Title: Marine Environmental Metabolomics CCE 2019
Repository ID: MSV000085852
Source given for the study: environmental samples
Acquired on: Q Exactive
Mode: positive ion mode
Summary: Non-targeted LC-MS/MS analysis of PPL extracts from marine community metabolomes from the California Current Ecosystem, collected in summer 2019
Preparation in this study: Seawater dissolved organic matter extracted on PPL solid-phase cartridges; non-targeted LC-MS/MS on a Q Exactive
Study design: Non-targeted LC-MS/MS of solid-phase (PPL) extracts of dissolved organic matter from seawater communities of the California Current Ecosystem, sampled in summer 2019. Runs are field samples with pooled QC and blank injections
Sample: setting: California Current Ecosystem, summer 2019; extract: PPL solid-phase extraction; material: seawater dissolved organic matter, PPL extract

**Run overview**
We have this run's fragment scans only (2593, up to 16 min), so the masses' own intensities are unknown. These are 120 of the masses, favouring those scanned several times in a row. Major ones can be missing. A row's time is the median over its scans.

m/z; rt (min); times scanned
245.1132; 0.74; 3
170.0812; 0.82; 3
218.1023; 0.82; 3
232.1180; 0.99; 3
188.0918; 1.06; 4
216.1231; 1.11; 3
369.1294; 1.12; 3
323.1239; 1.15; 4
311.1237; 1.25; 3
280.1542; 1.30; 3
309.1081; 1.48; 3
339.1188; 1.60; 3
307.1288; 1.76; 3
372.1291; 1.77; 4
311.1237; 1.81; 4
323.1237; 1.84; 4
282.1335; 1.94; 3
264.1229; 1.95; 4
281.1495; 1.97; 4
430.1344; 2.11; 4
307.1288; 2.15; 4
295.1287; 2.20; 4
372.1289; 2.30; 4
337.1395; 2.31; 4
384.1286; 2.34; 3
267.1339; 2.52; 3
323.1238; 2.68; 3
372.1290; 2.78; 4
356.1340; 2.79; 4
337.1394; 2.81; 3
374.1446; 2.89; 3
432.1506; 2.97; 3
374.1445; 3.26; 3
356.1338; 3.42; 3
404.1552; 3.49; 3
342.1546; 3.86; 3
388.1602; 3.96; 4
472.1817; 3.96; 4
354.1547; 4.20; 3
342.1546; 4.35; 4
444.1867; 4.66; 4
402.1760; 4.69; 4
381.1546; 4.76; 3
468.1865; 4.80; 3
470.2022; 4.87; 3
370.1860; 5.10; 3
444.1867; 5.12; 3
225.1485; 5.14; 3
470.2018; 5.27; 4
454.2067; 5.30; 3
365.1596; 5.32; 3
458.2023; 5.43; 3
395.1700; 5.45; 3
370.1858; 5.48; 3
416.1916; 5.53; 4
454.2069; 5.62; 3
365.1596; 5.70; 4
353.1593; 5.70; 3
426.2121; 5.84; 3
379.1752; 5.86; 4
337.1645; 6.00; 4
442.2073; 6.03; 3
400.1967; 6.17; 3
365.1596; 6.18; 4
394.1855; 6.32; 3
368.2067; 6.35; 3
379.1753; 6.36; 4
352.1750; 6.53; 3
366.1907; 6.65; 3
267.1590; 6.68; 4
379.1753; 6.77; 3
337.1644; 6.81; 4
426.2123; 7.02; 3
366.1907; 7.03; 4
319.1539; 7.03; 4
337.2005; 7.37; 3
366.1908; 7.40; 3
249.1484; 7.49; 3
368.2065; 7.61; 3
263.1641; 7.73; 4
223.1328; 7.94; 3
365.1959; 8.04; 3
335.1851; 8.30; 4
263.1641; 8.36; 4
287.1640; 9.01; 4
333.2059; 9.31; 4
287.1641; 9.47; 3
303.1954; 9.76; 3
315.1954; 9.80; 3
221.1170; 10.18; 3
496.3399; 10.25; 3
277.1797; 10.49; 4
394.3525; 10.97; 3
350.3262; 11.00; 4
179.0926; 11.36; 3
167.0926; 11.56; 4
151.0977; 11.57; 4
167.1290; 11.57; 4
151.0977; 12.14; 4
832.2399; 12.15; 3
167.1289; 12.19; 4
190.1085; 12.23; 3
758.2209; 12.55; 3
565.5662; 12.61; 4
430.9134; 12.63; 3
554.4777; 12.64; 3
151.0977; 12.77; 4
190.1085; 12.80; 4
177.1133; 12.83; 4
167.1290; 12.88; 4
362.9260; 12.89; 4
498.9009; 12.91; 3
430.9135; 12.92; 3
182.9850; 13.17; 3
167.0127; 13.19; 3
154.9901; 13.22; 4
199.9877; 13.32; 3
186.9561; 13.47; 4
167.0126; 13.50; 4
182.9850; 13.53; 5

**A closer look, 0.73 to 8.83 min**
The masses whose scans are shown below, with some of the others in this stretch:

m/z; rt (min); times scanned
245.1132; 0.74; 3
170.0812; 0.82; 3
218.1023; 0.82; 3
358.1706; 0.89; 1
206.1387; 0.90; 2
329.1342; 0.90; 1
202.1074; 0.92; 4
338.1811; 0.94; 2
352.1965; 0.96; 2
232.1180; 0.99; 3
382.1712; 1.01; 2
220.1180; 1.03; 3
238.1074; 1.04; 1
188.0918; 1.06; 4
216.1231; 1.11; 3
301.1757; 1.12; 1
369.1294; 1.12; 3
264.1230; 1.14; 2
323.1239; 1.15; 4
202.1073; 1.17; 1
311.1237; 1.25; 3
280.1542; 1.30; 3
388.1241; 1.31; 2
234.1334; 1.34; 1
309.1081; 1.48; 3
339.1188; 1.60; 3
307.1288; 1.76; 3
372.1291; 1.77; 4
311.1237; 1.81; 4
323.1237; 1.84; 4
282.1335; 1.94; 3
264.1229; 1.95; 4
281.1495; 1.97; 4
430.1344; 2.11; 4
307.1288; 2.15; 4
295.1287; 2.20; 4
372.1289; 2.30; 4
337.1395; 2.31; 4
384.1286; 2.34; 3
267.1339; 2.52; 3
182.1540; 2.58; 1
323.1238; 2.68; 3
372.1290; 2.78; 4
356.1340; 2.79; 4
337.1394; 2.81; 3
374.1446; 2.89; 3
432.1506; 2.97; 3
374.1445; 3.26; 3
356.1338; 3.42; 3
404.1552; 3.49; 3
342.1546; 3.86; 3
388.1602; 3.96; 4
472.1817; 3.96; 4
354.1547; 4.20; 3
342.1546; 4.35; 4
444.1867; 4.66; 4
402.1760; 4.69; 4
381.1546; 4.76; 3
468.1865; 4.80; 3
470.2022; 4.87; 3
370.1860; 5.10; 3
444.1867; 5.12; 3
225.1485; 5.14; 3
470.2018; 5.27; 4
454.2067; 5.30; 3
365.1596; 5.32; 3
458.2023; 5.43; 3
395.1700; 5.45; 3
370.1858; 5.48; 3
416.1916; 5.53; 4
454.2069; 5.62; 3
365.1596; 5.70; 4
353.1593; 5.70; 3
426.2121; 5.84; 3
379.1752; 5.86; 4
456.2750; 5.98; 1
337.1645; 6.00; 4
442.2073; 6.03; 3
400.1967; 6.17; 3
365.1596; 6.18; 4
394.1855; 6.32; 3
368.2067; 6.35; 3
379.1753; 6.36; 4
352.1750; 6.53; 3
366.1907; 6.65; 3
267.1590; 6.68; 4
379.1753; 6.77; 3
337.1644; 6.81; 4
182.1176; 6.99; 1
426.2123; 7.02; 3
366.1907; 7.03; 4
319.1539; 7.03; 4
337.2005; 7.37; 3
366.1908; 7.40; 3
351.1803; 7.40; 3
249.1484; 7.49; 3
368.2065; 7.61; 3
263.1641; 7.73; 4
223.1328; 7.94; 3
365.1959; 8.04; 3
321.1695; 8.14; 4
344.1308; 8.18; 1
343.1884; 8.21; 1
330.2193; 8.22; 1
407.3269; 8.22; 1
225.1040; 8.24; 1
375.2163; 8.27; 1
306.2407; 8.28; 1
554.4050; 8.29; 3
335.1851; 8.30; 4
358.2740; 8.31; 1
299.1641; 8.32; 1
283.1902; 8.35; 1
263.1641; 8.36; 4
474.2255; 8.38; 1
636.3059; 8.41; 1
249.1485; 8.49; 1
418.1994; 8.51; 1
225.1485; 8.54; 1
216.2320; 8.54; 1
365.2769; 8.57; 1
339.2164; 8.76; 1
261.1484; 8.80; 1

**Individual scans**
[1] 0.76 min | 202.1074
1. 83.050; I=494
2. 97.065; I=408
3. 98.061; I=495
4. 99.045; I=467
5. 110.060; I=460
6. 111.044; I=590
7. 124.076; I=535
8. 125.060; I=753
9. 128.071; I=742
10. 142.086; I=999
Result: Ion formula C9H16NO4+; adduct and structure open. Estimated probability 1.00.
Peak formulas, by exact mass: 142.086 = C7H12NO2+ loss of C2H4O2; 128.071 = C6H10NO2+ loss of C3H6O2; 125.060 = C7H9O2+ loss of C2H7NO2; 124.076 = C7H10NO+ loss of C2H6O3; 111.044 = C6H7O2+ loss of C3H9NO2; 110.060 = C6H8NO+ loss of C3H8O3; 99.045 = C5H7O2+ loss of C4H9NO2; 98.061 = C5H8NO+ loss of C4H8O3; 97.065 = C6H9O+ loss of C3H7NO3; 83.050 = C5H7O+ loss of C4H9NO3

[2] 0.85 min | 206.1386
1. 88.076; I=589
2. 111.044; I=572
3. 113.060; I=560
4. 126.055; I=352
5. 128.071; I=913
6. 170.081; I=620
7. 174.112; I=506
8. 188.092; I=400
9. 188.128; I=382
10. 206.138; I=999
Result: Ion formula C9H20NO4+; adduct and structure open. Estimated probability 1.00.
Peak formulas, by exact mass: 206.138 = precursor; 188.128 = C9H18NO3+ loss of H2O; 174.112 = C8H16NO3+ loss of CH4O; 128.071 = C6H10NO2+; 126.055 = C6H8NO2+; 113.060 = C6H9O2+; 111.044 = C6H7O2+; 88.076 = C4H10NO+ loss of C5H10O3

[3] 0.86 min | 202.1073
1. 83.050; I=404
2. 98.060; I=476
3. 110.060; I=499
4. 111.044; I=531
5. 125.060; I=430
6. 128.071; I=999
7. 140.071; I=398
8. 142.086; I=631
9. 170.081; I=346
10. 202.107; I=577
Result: Ion formula C9H16NO4+; adduct and structure open. Estimated probability 1.00.
Peak formulas, by exact mass: 202.107 = precursor; 170.081 = C8H12NO3+ loss of CH4O; 142.086 = C7H12NO2+ loss of C2H4O2; 140.071 = C7H10NO2+ loss of C2H6O2; 128.071 = C6H10NO2+ loss of C3H6O2; 125.060 = C7H9O2+ loss of C2H7NO2; 111.044 = C6H7O2+ loss of C3H9NO2; 110.060 = C6H8NO+ loss of C3H8O3; 98.060 = C5H8NO+ loss of C4H8O3; 83.050 = C5H7O+ loss of C4H9NO3

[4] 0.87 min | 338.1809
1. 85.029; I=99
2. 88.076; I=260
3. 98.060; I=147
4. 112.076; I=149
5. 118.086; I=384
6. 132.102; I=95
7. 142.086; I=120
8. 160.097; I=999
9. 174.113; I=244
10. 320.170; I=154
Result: Ion formula C14H28NO8+; adduct and structure open. Estimated probability 0.99.
Peak formulas, by exact mass: 174.113 = C8H16NO3+ loss of C6H12O5; 160.097 = C7H14NO3+ loss of C7H14O5; 142.086 = C7H12NO2+ loss of C7H16O6; 132.102 = C6H14NO2+; 118.086 = C5H12NO2+; 112.076 = C6H10NO+; 98.060 = C5H8NO+; 88.076 = C4H10NO+; 85.029 = C4H5O2+

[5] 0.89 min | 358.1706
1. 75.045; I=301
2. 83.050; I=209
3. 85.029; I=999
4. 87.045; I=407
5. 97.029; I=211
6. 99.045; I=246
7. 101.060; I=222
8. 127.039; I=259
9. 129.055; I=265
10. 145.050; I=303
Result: Ion C13H28NO10+, likely [M+NH4]+ of C13H24O10; structure open. Estimated probability 0.97. Class: Organooxygen compounds.
Peak formulas, by exact mass: 145.050 = C6H9O4+; 129.055 = C6H9O3+; 127.039 = C6H7O3+; 101.060 = C5H9O2+; 99.045 = C5H7O2+; 97.029 = C5H5O2+; 87.045 = C4H7O2+; 85.029 = C4H5O2+; 83.050 = C5H7O+; 75.045 = C3H7O2+

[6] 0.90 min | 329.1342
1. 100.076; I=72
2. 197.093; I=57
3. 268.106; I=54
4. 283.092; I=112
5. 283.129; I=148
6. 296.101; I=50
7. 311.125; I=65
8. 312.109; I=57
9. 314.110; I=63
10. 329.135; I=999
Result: Ion C14H21N2O7+, likely [M+H]+ of C14H20N2O7; structure open. Estimated probability 0.84.
Peak formulas, by exact mass: 329.135 = precursor; 312.109 = C14H18NO7+ loss of NH3; 311.125 = C14H19N2O6+ loss of H2O; 296.101 = C13H16N2O6+•; 283.129 = C13H19N2O5+ loss of CH2O2; 283.092 = C12H15N2O6+ loss of C2H6O; 268.106 = C12H16N2O5+•; 197.093 = C9H13N2O3+ loss of C5H8O4; 100.076 = C5H10NO+
Structure candidates for C14H20N2O7 [M+H]+, most likely first: CC=C(NC1=C(OC)C(=NCC(=O)O)CC(O)(CO)C1)C(=O)O, p=0.50; COC1=C(NCC(=O)O)CC(=CO)C=C1NC(C(=O)O)C(C)O, p=0.11; CC(=O)C=CC1=C(NCC(O)C(O)C(O)CO)CC(=O)NC1=O, p=0.05; something else, p=0.34

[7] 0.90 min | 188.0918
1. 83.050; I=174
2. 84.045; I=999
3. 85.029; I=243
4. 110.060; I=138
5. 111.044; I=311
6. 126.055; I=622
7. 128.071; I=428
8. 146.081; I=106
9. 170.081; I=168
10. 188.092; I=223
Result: Ion formula C8H14NO4+; adduct and structure open. Estimated probability 1.00. Class: Organooxygen compounds. Possibly formed in the source.
Peak formulas, by exact mass: 188.092 = precursor; 170.081 = C8H12NO3+ loss of H2O; 146.081 = C6H12NO3+ loss of C2H2O; 128.071 = C6H10NO2+ loss of C2H4O2; 126.055 = C6H8NO2+ loss of C2H6O2; 111.044 = C6H7O2+ loss of C2H7NO2; 110.060 = C6H8NO+ loss of C2H6O3; 85.029 = C4H5O2+ loss of C4H9NO2; 84.045 = C4H6NO+ loss of C4H8O3; 83.050 = C5H7O+ loss of C3H7NO3

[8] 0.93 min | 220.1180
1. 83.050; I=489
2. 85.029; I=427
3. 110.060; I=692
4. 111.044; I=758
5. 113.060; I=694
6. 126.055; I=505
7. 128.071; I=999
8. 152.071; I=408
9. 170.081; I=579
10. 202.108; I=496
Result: Ion C9H18NO5+, likely [M+H]+ of C9H17NO5; structure open. Estimated probability 0.97.
Peak formulas, by exact mass: 202.108 = C9H16NO4+ loss of H2O; 170.081 = C8H12NO3+; 152.071 = C8H10NO2+; 128.071 = C6H10NO2+ loss of C3H8O3; 126.055 = C6H8NO2+; 113.060 = C6H9O2+ loss of C3H9NO3; 111.044 = C6H7O2+; 110.060 = C6H8NO+; 85.029 = C4H5O2+ loss of C5H13NO3; 83.050 = C5H7O+ loss of C4H11NO4

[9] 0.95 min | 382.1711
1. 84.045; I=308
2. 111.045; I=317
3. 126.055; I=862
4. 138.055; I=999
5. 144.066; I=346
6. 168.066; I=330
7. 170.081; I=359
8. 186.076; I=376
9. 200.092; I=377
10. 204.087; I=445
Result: Ion C15H28NO10+, likely [M+H]+ of C15H27NO10; structure open. Estimated probability 0.98. Class: Organooxygen compounds.
Peak formulas, by exact mass: 204.087 = C8H14NO5+ loss of C7H14O5; 200.092 = C9H14NO4+ loss of C6H14O6; 186.076 = C8H12NO4+ loss of C7H16O6; 170.081 = C8H12NO3+; 168.066 = C8H10NO3+; 144.066 = C6H10NO3+; 138.055 = C7H8NO2+; 126.055 = C6H8NO2+; 111.045 = C6H7O2+; 84.045 = C4H6NO+

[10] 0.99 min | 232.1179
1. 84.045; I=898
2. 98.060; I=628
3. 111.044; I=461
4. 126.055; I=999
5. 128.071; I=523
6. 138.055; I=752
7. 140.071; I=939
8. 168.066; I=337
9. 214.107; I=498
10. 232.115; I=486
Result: Ion formula C10H18NO5+; adduct and structure open. Estimated probability 1.00.
Peak formulas, by exact mass: 214.107 = C10H16NO4+ loss of H2O; 168.066 = C8H10NO3+; 140.071 = C7H10NO2+ loss of C3H8O3; 138.055 = C7H8NO2+; 128.071 = C6H10NO2+ loss of C4H8O3; 126.055 = C6H8NO2+ loss of C4H10O3; 111.044 = C6H7O2+ loss of C4H11NO3; 98.060 = C5H8NO+ loss of C5H10O4; 84.045 = C4H6NO+ loss of C6H12O4

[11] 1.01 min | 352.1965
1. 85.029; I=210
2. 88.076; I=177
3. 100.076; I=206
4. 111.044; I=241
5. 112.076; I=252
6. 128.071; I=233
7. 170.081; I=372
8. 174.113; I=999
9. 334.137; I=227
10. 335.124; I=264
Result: Ion C15H30NO8+, likely [M+H]+ of C15H29NO8; structure open. Estimated probability 0.95.
Peak formulas, by exact mass: 174.113 = C8H16NO3+ loss of C7H14O5; 170.081 = C8H12NO3+; 128.071 = C6H10NO2+; 112.076 = C6H10NO+; 111.044 = C6H7O2+; 100.076 = C5H10NO+; 88.076 = C4H10NO+; 85.029 = C4H5O2+

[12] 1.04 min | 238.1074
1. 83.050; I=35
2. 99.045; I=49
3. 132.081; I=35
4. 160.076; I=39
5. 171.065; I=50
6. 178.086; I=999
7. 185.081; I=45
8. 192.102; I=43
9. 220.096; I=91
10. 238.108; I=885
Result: Ion C12H16NO4+, likely [M+H]+ of C12H15NO4; structure open. Estimated probability 0.90.
Peak formulas, by exact mass: 238.108 = precursor; 220.096 = C12H14NO3+ loss of H2O; 192.102 = C11H14NO2+ loss of CH2O2; 185.081 = C9H13O4+ loss of C3H3N; 178.086 = C10H12NO2+ loss of C2H4O2; 171.065 = C8H11O4+ loss of C4H5N; 99.045 = C5H7O2+ loss of C7H9NO2

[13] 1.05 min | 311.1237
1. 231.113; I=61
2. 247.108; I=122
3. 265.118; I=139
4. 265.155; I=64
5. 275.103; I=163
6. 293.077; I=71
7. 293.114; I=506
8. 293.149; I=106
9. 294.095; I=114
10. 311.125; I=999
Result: Ion C14H19N2O6+, likely [M+H]+ of C14H18N2O6; structure open. Estimated probability 0.85.
Peak formulas, by exact mass: 311.125 = precursor; 293.114 = C14H17N2O5+ loss of H2O; 275.103 = C14H15N2O4+ loss of 2 H2O; 265.118 = C13H17N2O4+ loss of CH2O2; 247.108 = C13H15N2O3+ loss of CH2O2 + H2O; 231.113 = C13H15N2O2+ loss of CH4O4

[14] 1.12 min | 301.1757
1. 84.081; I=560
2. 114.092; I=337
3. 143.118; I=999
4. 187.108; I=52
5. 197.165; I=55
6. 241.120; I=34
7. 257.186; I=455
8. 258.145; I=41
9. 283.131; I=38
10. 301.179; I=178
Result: Tentative composition C14H25N2O5+. Estimated probability 0.85.
Peak formulas, by exact mass: 301.179 = precursor; 257.186 = C13H25N2O3+ loss of CO2; 197.165 = C11H21N2O+ loss of C3H4O4; 187.108 = C8H15N2O3+ loss of C6H10O2; 143.118 = C7H15N2O+ loss of C7H10O4; 114.092 = C6H12NO+ loss of C8H13NO4; 84.081 = C5H10N+

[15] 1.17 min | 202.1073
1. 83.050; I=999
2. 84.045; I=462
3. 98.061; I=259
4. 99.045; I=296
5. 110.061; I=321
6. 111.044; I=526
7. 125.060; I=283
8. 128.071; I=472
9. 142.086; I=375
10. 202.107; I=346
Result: Ion formula C9H16NO4+; adduct and structure open. Estimated probability 1.00.
Peak formulas, by exact mass: 202.107 = precursor; 142.086 = C7H12NO2+ loss of C2H4O2; 128.071 = C6H10NO2+ loss of C3H6O2; 125.060 = C7H9O2+ loss of C2H7NO2; 111.044 = C6H7O2+ loss of C3H9NO2; 110.061 = C6H8NO+ loss of C3H8O3; 99.045 = C5H7O2+ loss of C4H9NO2; 98.061 = C5H8NO+ loss of C4H8O3; 84.045 = C4H6NO+ loss of C5H10O3; 83.050 = C5H7O+ loss of C4H9NO3

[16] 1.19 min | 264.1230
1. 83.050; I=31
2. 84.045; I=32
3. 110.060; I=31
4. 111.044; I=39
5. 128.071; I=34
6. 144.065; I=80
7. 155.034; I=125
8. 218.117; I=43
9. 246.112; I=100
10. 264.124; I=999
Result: Ion formula C14H18NO4+; adduct and structure open. Estimated probability 1.00.
Peak formulas, by exact mass: 264.124 = precursor; 155.034 = C7H7O4+ loss of C7H11N; 144.065 = C6H10NO3+ loss of C8H8O; 128.071 = C6H10NO2+ loss of C8H8O2; 111.044 = C6H7O2+ loss of C8H11NO2; 110.060 = C6H8NO+ loss of C8H10O3; 84.045 = C4H6NO+ loss of C10H12O3; 83.050 = C5H7O+ loss of C9H11NO3

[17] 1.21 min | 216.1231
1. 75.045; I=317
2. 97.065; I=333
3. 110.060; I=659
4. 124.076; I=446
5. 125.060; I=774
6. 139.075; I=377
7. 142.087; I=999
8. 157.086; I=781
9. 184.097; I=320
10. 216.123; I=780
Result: Ion formula C10H18NO4+; adduct and structure open. Estimated probability 1.00.
Peak formulas, by exact mass: 216.123 = precursor; 184.097 = C9H14NO3+ loss of CH4O; 157.086 = C8H13O3+ loss of C2H5NO; 142.087 = C7H12NO2+ loss of C3H6O2; 139.075 = C8H11O2+ loss of C2H7NO2; 125.060 = C7H9O2+ loss of C3H9NO2; 124.076 = C7H10NO+ loss of C3H8O3; 110.060 = C6H8NO+ loss of C4H10O3; 97.065 = C6H9O+ loss of C4H9NO3; 75.045 = C3H7O2+ loss of C7H11NO2

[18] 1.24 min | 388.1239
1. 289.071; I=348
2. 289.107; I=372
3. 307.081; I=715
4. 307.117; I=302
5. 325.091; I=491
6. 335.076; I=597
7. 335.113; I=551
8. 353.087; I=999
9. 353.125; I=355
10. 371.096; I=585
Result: Ion C16H22NO10+, likely [M+NH4]+ of C16H18O10; structure open. Estimated probability 0.92.
Peak formulas, by exact mass: 353.087 = C16H17O9+ loss of H2O + NH3; 335.076 = C16H15O8+ loss of 2 H2O + NH3; 307.081 = C15H15O7+; 289.071 = C15H13O6+

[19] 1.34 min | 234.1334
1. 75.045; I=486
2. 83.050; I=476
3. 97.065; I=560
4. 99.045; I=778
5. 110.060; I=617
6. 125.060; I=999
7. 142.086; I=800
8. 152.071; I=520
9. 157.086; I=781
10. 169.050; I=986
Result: Ion C10H20NO5+, likely [M+H]+ of C10H19NO5; structure open. Estimated probability 0.94. Class: Organooxygen compounds.
Peak formulas, by exact mass: 157.086 = C8H13O3+ loss of C2H7NO2; 152.071 = C8H10NO2+; 142.086 = C7H12NO2+ loss of C3H8O3; 125.060 = C7H9O2+; 110.060 = C6H8NO+; 99.045 = C5H7O2+ loss of C5H13NO3; 97.065 = C6H9O+ loss of C4H11NO4; 83.050 = C5H7O+ loss of C5H13NO4; 75.045 = C3H7O2+ loss of C7H13NO3

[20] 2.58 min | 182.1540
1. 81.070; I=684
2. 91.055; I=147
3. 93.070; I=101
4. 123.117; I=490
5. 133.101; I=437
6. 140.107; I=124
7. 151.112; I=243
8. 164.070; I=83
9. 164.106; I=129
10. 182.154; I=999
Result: Ion formula C11H20NO+; adduct and structure open. Possibly formed in the source. Estimated probability 1.00.
Peak formulas, by exact mass: 182.154 = precursor; 151.112 = C10H15O+ loss of CH5N; 140.107 = C8H14NO+ loss of C3H6; 123.117 = C9H15+ loss of C2H5NO; 93.070 = C7H9+ loss of C4H11NO; 91.055 = C7H7+; 81.070 = C6H9+ loss of C5H11NO

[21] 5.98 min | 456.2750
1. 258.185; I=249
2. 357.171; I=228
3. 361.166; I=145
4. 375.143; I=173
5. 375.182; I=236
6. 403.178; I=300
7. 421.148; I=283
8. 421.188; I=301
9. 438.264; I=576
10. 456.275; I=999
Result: Ion formula C27H38NO5+; adduct and structure open. Estimated probability 0.93.
Peak formulas, by exact mass: 456.275 = precursor; 438.264 = C27H36NO4+ loss of H2O; 357.171 = C21H25O5+ loss of C6H13N; 258.185 = C17H24NO+ loss of C10H14O4

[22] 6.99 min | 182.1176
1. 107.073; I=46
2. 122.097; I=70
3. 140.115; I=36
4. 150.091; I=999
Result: Ion C10H16NO2+, likely [M+H]+ of C10H15NO2; structure open. Estimated probability 0.93. Class: Pyridines and derivatives.
Peak formulas, by exact mass: 150.091 = C9H12NO+ loss of CH4O; 122.097 = C8H12N+ loss of C2H4O2

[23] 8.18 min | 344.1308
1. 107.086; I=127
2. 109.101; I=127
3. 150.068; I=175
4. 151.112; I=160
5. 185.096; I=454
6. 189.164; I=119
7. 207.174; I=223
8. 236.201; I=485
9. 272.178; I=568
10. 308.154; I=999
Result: Neutral losses: HCl to 308.154. Fragments with one fitting formula: 151.112 C10H15O+, 109.101 C8H13+, 107.086 C8H11+.

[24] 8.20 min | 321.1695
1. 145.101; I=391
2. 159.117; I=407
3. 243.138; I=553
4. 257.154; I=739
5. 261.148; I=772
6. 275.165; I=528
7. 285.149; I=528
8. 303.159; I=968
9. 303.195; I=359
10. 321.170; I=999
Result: Ion C18H25O5+, likely [M+H]+ of C18H24O5; structure open. Estimated probability 0.89.
Peak formulas, by exact mass: 321.170 = precursor; 303.159 = C18H23O4+ loss of H2O; 285.149 = C18H21O3+ loss of 2 H2O; 275.165 = C17H23O3+ loss of CH2O2; 257.154 = C17H21O2+ loss of CH2O2 + H2O; 243.138 = C16H19O2+ loss of C2H6O3; 159.117 = C12H15+ loss of C6H10O5

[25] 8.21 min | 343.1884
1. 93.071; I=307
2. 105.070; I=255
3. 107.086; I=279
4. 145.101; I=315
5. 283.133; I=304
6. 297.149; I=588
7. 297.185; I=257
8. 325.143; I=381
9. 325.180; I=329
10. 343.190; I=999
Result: Tentative composition C14H32O7P+. This spectrum alone may not be enough to confirm it. Estimated probability 0.55.
Peak formulas, by exact mass: 343.190 = precursor; 107.086 = C8H11+; 105.070 = C8H9+; 93.071 = C7H9+
Structure candidates for C14H31O7P [M+H]+, most likely first: bis(2-butoxyethyl) 2-hydroxyethyl phosphate, CCCCOCCOP(=O)(OCCO)OCCOCCCC, p=0.14; CCCCOCCOCCOP(=O)(O)OCCOCCCC (in silico), p=0.03; something else, p=0.83

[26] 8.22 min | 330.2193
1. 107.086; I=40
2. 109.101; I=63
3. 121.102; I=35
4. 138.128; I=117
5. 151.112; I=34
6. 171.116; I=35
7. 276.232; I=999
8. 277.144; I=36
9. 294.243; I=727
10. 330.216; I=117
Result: Neutral losses: HCl to 294.243. Fragments with one fitting formula: 138.128 C9H16N+, 109.101 C8H13+.

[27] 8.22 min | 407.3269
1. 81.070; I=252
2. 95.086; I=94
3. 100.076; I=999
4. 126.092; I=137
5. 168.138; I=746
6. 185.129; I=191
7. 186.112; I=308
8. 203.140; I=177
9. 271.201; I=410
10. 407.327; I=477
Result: Ion C24H43N2O3+, likely [M+H]+ of C24H42N2O3; structure open. Estimated probability 0.81.
Peak formulas, by exact mass: 407.327 = precursor; 271.201 = C14H27N2O3+ loss of C10H16; 203.140 = C9H19N2O3+; 186.112 = C9H16NO3+; 185.129 = C9H17N2O2+; 168.138 = C10H18NO+; 126.092 = C7H12NO+; 100.076 = C5H10NO+; 95.086 = C7H11+; 81.070 = C6H9+

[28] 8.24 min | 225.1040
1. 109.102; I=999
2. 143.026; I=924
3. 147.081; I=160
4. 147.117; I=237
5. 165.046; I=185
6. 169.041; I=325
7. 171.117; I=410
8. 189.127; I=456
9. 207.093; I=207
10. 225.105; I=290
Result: Ion C13H18ClO+, likely [M+H]+ of C13H17ClO; structure open. Estimated probability 0.79.
Peak formulas, by exact mass: 225.105 = precursor; 207.093 = C13H16Cl+ loss of H2O; 189.127 = C13H17O+ loss of HCl; 171.117 = C13H15+; 169.041 = C9H10ClO+ loss of C4H8; 165.046 = C10H10Cl+ loss of C3H8O; 147.117 = C11H15+ loss of C2H3ClO; 147.081 = C10H11O+ loss of C3H7Cl; 143.026 = C7H8ClO+ loss of C6H10; 109.102 = C8H13+ loss of C5H5ClO

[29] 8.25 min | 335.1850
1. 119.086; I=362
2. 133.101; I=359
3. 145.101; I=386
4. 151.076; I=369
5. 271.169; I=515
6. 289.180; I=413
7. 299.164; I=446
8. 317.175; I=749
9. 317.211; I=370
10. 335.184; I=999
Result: Ion formula C19H27O5+; adduct and structure open. Estimated probability 1.00.
Peak formulas, by exact mass: 335.184 = precursor; 299.164 = C19H23O3+ loss of 2 H2O; 271.169 = C18H23O2+ loss of CH2O2 + H2O; 151.076 = C9H11O2+ loss of C10H16O3; 119.086 = C9H11+

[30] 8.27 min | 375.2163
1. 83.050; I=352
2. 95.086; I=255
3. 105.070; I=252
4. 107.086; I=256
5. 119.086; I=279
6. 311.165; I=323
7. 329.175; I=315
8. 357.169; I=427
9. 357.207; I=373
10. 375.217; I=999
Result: Ion C22H31O5+, likely [M+H]+ of C22H30O5; structure open. Estimated probability 0.73.
Peak formulas, by exact mass: 375.217 = precursor; 357.207 = C22H29O4+ loss of H2O; 329.175 = C20H25O4+ loss of C2H6O; 311.165 = C20H23O3+; 119.086 = C9H11+; 107.086 = C8H11+; 105.070 = C8H9+; 95.086 = C7H11+; 83.050 = C5H7O+

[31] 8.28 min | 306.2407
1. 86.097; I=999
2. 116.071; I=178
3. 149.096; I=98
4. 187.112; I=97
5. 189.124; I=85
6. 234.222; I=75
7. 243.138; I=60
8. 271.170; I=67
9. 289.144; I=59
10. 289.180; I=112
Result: Fragments with one fitting formula: 116.071 C5H10NO2+, 86.097 C5H12N+. Often a marker: 86.097 (leucine or isoleucine immonium); isomers are possible.

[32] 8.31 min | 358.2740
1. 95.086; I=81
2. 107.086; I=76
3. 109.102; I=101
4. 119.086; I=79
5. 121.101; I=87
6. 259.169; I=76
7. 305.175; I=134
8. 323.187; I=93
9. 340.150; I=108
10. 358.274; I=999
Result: Tentative composition C23H36NO2+. A better scan would help confirm this. Estimated probability 0.82.
Peak formulas, by exact mass: 358.274 = precursor; 259.169 = C17H23O2+ loss of C6H13N; 119.086 = C9H11+; 109.102 = C8H13+; 107.086 = C8H11+; 95.086 = C7H11+

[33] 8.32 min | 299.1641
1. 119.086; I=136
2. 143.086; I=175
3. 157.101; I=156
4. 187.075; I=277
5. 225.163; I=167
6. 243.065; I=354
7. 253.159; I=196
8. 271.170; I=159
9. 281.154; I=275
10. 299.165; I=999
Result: Ion formula C19H23O3+; adduct and structure open. Estimated probability 1.00.
Peak formulas, by exact mass: 299.165 = precursor; 281.154 = C19H21O2+ loss of H2O; 271.170 = C18H23O2+ loss of CO; 253.159 = C18H21O+ loss of CH2O2; 187.075 = C12H11O2+ loss of C7H12O; 157.101 = C12H13+ loss of C7H10O3; 143.086 = C11H11+ loss of C8H12O3; 119.086 = C9H11+ loss of C10H12O3

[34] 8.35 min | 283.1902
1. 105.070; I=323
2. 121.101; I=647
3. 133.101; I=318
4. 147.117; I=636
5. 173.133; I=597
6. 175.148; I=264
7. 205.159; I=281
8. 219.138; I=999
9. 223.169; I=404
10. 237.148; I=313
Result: Ion C16H27O4+, likely [M+H]+ of C16H26O4; structure open. Estimated probability 0.81.
Peak formulas, by exact mass: 223.169 = C14H23O2+ loss of C2H4O2; 219.138 = C14H19O2+; 205.159 = C14H21O+ loss of C2H6O3; 175.148 = C13H19+ loss of C3H8O4; 173.133 = C13H17+; 147.117 = C11H15+ loss of C5H12O4; 105.070 = C8H9+ loss of C8H18O4

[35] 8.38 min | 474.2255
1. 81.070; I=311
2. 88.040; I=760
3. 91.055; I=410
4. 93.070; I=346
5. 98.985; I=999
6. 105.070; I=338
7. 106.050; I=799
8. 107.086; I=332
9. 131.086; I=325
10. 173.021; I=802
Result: Fragments with one fitting formula: 131.086 C10H11+, 107.086 C8H11+, 106.050 C3H8NO3+, 105.070 C8H9+, 93.070 C7H9+, 91.055 C7H7+, 88.040 C3H6NO2+, 81.070 C6H9+. Often a marker: 91.055 (benzyl or tropylium); isomers are possible. Formula candidates: C22H37NO8P+ 0.16.

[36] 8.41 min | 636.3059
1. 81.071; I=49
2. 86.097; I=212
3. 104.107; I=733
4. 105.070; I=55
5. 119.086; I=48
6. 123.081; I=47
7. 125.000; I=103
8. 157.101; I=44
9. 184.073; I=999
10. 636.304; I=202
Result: Fragments with one fitting formula: 105.070 C8H9+, 104.107 C5H14NO+, 86.097 C5H12N+. Often a marker: 104.107 (choline); isomers are possible.

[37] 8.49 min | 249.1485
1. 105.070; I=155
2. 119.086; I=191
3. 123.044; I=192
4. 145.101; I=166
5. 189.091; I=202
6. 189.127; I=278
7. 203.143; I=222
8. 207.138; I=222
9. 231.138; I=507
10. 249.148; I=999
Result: Ion C15H21O3+, likely [M+H]+ of C15H20O3; structure open. Estimated probability 0.80.
Peak formulas, by exact mass: 249.148 = precursor; 231.138 = C15H19O2+ loss of H2O; 207.138 = C13H19O2+ loss of C2H2O; 203.143 = C14H19O+ loss of CH2O2; 189.127 = C13H17O+ loss of C2H4O2; 189.091 = C12H13O2+ loss of C3H8O; 123.044 = C7H7O2+ loss of C8H14O; 119.086 = C9H11+ loss of C6H10O3; 105.070 = C8H9+ loss of C7H12O3

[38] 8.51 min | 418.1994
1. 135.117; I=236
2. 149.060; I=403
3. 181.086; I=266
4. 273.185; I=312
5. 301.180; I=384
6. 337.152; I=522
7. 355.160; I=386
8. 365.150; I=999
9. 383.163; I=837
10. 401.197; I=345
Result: Neutral losses: H2O + NH3 to 383.163.

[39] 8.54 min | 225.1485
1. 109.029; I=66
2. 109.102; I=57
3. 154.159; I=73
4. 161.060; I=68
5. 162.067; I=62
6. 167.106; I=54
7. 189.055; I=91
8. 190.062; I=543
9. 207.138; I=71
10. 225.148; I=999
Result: Ion C13H21O3+, likely [M+H]+ of C13H20O3; structure open.

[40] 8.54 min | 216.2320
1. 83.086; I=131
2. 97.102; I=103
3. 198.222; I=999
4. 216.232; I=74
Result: A weak lead: SPB 13:0;O, C13H29NO, [M+H]+. Estimated probability 0.59.
Peak formulas, by exact mass: 216.232 = precursor; 198.222 = C13H28N+ loss of H2O; 97.102 = C7H13+; 83.086 = C6H11+

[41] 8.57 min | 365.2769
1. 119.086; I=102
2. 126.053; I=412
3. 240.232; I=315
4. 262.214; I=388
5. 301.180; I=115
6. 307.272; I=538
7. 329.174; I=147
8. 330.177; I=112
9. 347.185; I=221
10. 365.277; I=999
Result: Tentative composition C19H38N2NaO3+. A better scan would help confirm this. Estimated probability 0.88.
Peak formulas, by exact mass: 365.277 = precursor; 262.214 = C15H29NNaO+ loss of C4H9NO2; 240.232 = C15H30NO+ loss of C4H8NNaO2; 126.053 = C4H9NNaO2+; 119.086 = C9H11+

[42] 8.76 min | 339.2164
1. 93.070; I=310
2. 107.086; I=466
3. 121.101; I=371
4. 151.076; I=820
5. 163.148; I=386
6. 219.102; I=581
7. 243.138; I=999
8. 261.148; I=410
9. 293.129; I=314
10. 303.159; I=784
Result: Ion formula C19H31O5+; adduct and structure open. Estimated probability 0.98.
Peak formulas, by exact mass: 261.148 = C16H21O3+; 243.138 = C16H19O2+; 163.148 = C12H19+ loss of C7H12O5; 151.076 = C9H11O2+ loss of C10H20O3; 107.086 = C8H11+; 93.070 = C7H9+

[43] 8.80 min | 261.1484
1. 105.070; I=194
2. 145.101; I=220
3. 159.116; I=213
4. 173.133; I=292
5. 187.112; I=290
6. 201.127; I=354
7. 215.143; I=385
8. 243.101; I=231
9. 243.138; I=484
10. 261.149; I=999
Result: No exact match. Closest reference: artemisinin, CC1CCC2C(C)C(=O)OC3OC4(C)CCC1C32OO4 ([M+H-2H2O]+ 247.1329), shifted by +14.0157 (+CH2). Ion formula C16H21O3+. The scaffold is a hypothesis.
Peak formulas, by exact mass: 261.149 = precursor; 243.138 = C16H19O2+ loss of H2O; 215.143 = C15H19O+ loss of CH2O2; 201.127 = C14H17O+ loss of C2H4O2; 187.112 = C13H15O+ loss of C3H6O2; 173.133 = C13H17+ loss of C3H4O3; 159.116 = C12H15+ loss of C4H6O3; 105.070 = C8H9+ loss of C8H12O3

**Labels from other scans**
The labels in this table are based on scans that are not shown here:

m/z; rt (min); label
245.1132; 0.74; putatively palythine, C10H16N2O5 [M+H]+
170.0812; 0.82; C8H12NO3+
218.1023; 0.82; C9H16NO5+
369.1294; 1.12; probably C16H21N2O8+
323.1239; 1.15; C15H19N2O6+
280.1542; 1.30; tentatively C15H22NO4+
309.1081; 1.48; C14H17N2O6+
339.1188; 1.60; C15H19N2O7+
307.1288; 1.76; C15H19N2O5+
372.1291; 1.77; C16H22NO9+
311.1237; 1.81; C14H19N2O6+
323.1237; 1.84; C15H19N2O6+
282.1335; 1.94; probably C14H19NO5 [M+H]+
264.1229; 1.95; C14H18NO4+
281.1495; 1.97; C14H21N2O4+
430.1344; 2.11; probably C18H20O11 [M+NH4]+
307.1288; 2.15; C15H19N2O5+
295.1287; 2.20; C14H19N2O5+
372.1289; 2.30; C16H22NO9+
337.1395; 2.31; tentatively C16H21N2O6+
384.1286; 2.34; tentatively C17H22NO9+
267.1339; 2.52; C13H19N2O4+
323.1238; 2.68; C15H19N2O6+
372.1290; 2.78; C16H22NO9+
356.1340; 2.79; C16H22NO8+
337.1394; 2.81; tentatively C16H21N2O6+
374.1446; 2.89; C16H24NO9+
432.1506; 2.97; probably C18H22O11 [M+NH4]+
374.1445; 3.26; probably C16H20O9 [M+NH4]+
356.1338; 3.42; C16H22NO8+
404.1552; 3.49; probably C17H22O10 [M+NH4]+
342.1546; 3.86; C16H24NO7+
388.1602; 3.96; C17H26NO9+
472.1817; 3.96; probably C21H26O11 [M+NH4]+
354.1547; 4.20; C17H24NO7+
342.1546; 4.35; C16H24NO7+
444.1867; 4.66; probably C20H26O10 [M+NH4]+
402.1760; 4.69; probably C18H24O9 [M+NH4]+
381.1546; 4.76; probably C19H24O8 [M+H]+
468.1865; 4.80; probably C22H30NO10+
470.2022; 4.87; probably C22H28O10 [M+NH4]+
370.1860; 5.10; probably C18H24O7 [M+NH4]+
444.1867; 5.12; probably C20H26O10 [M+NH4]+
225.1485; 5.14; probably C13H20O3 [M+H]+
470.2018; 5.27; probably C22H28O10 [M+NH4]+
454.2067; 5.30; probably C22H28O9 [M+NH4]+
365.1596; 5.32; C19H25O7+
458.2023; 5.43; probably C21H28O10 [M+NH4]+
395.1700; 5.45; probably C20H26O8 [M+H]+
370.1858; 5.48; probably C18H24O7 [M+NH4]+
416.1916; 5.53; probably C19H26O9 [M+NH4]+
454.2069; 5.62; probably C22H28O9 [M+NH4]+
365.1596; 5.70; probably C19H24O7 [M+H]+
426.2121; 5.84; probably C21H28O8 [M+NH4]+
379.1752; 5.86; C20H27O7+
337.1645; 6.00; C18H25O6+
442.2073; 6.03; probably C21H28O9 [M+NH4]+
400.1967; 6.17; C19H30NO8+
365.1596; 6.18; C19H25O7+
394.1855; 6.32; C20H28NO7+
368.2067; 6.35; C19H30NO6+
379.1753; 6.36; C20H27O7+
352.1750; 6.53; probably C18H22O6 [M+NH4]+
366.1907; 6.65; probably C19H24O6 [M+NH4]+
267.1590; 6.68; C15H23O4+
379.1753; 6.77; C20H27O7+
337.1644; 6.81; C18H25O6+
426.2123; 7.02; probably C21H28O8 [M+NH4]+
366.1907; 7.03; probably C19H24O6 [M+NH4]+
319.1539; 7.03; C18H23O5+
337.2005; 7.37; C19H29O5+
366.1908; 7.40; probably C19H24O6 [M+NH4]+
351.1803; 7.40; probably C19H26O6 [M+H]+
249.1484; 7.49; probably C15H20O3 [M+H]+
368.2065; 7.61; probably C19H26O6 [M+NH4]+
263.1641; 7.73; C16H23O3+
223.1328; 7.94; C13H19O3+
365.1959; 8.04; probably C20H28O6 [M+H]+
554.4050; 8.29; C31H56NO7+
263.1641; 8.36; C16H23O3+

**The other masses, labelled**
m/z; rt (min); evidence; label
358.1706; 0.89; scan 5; probably C13H24O10 [M+NH4]+
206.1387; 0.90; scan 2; C9H20NO4+
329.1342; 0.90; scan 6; probably C14H20N2O7 [M+H]+
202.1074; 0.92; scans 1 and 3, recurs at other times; C9H16NO4+ (perhaps background, or a peak's tail)
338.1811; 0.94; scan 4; C14H28NO8+
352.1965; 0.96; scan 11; probably C15H29NO8 [M+H]+
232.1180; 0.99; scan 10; C10H18NO5+
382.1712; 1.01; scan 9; probably C15H27NO10 [M+H]+
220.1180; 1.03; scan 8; probably C9H17NO5 [M+H]+
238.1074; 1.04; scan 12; probably C12H15NO4 [M+H]+
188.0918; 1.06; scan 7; C8H14NO4+
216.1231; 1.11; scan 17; C10H18NO4+
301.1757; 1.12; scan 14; tentatively C14H25N2O5+
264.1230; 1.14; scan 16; C14H18NO4+
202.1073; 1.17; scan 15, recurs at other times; C9H16NO4+ (perhaps background, or a peak's tail)
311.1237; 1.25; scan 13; probably C14H18N2O6 [M+H]+
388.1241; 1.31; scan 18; probably C16H18O10 [M+NH4]+
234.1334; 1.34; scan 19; probably C10H19NO5 [M+H]+
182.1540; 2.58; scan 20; C11H20NO+
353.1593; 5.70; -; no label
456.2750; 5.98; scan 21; C27H38NO5+
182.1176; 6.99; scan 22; probably C10H15NO2 [M+H]+
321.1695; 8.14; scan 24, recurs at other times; probably C18H24O5 [M+H]+ (perhaps background, or a peak's tail)
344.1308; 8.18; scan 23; no label
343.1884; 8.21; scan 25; tentatively C14H32O7P+
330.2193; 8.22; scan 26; no label
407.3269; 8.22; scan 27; probably C24H42N2O3 [M+H]+
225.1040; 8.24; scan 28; probably C13H17ClO [M+H]+
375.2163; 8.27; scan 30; probably C22H30O5 [M+H]+
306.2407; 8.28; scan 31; no label
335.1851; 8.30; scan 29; C19H27O5+
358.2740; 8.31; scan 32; tentatively C23H36NO2+
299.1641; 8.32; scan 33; C19H23O3+
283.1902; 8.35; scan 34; probably C16H26O4 [M+H]+
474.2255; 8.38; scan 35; no label
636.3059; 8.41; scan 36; no label
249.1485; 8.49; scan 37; probably C15H20O3 [M+H]+
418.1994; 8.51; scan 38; no label
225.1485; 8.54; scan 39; probably C13H20O3 [M+H]+
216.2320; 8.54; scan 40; tentatively SPB 13:0;O, C13H29NO [M+H]+
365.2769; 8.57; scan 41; tentatively C19H38N2NaO3+
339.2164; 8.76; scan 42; C19H31O5+
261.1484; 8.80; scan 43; C16H21O3+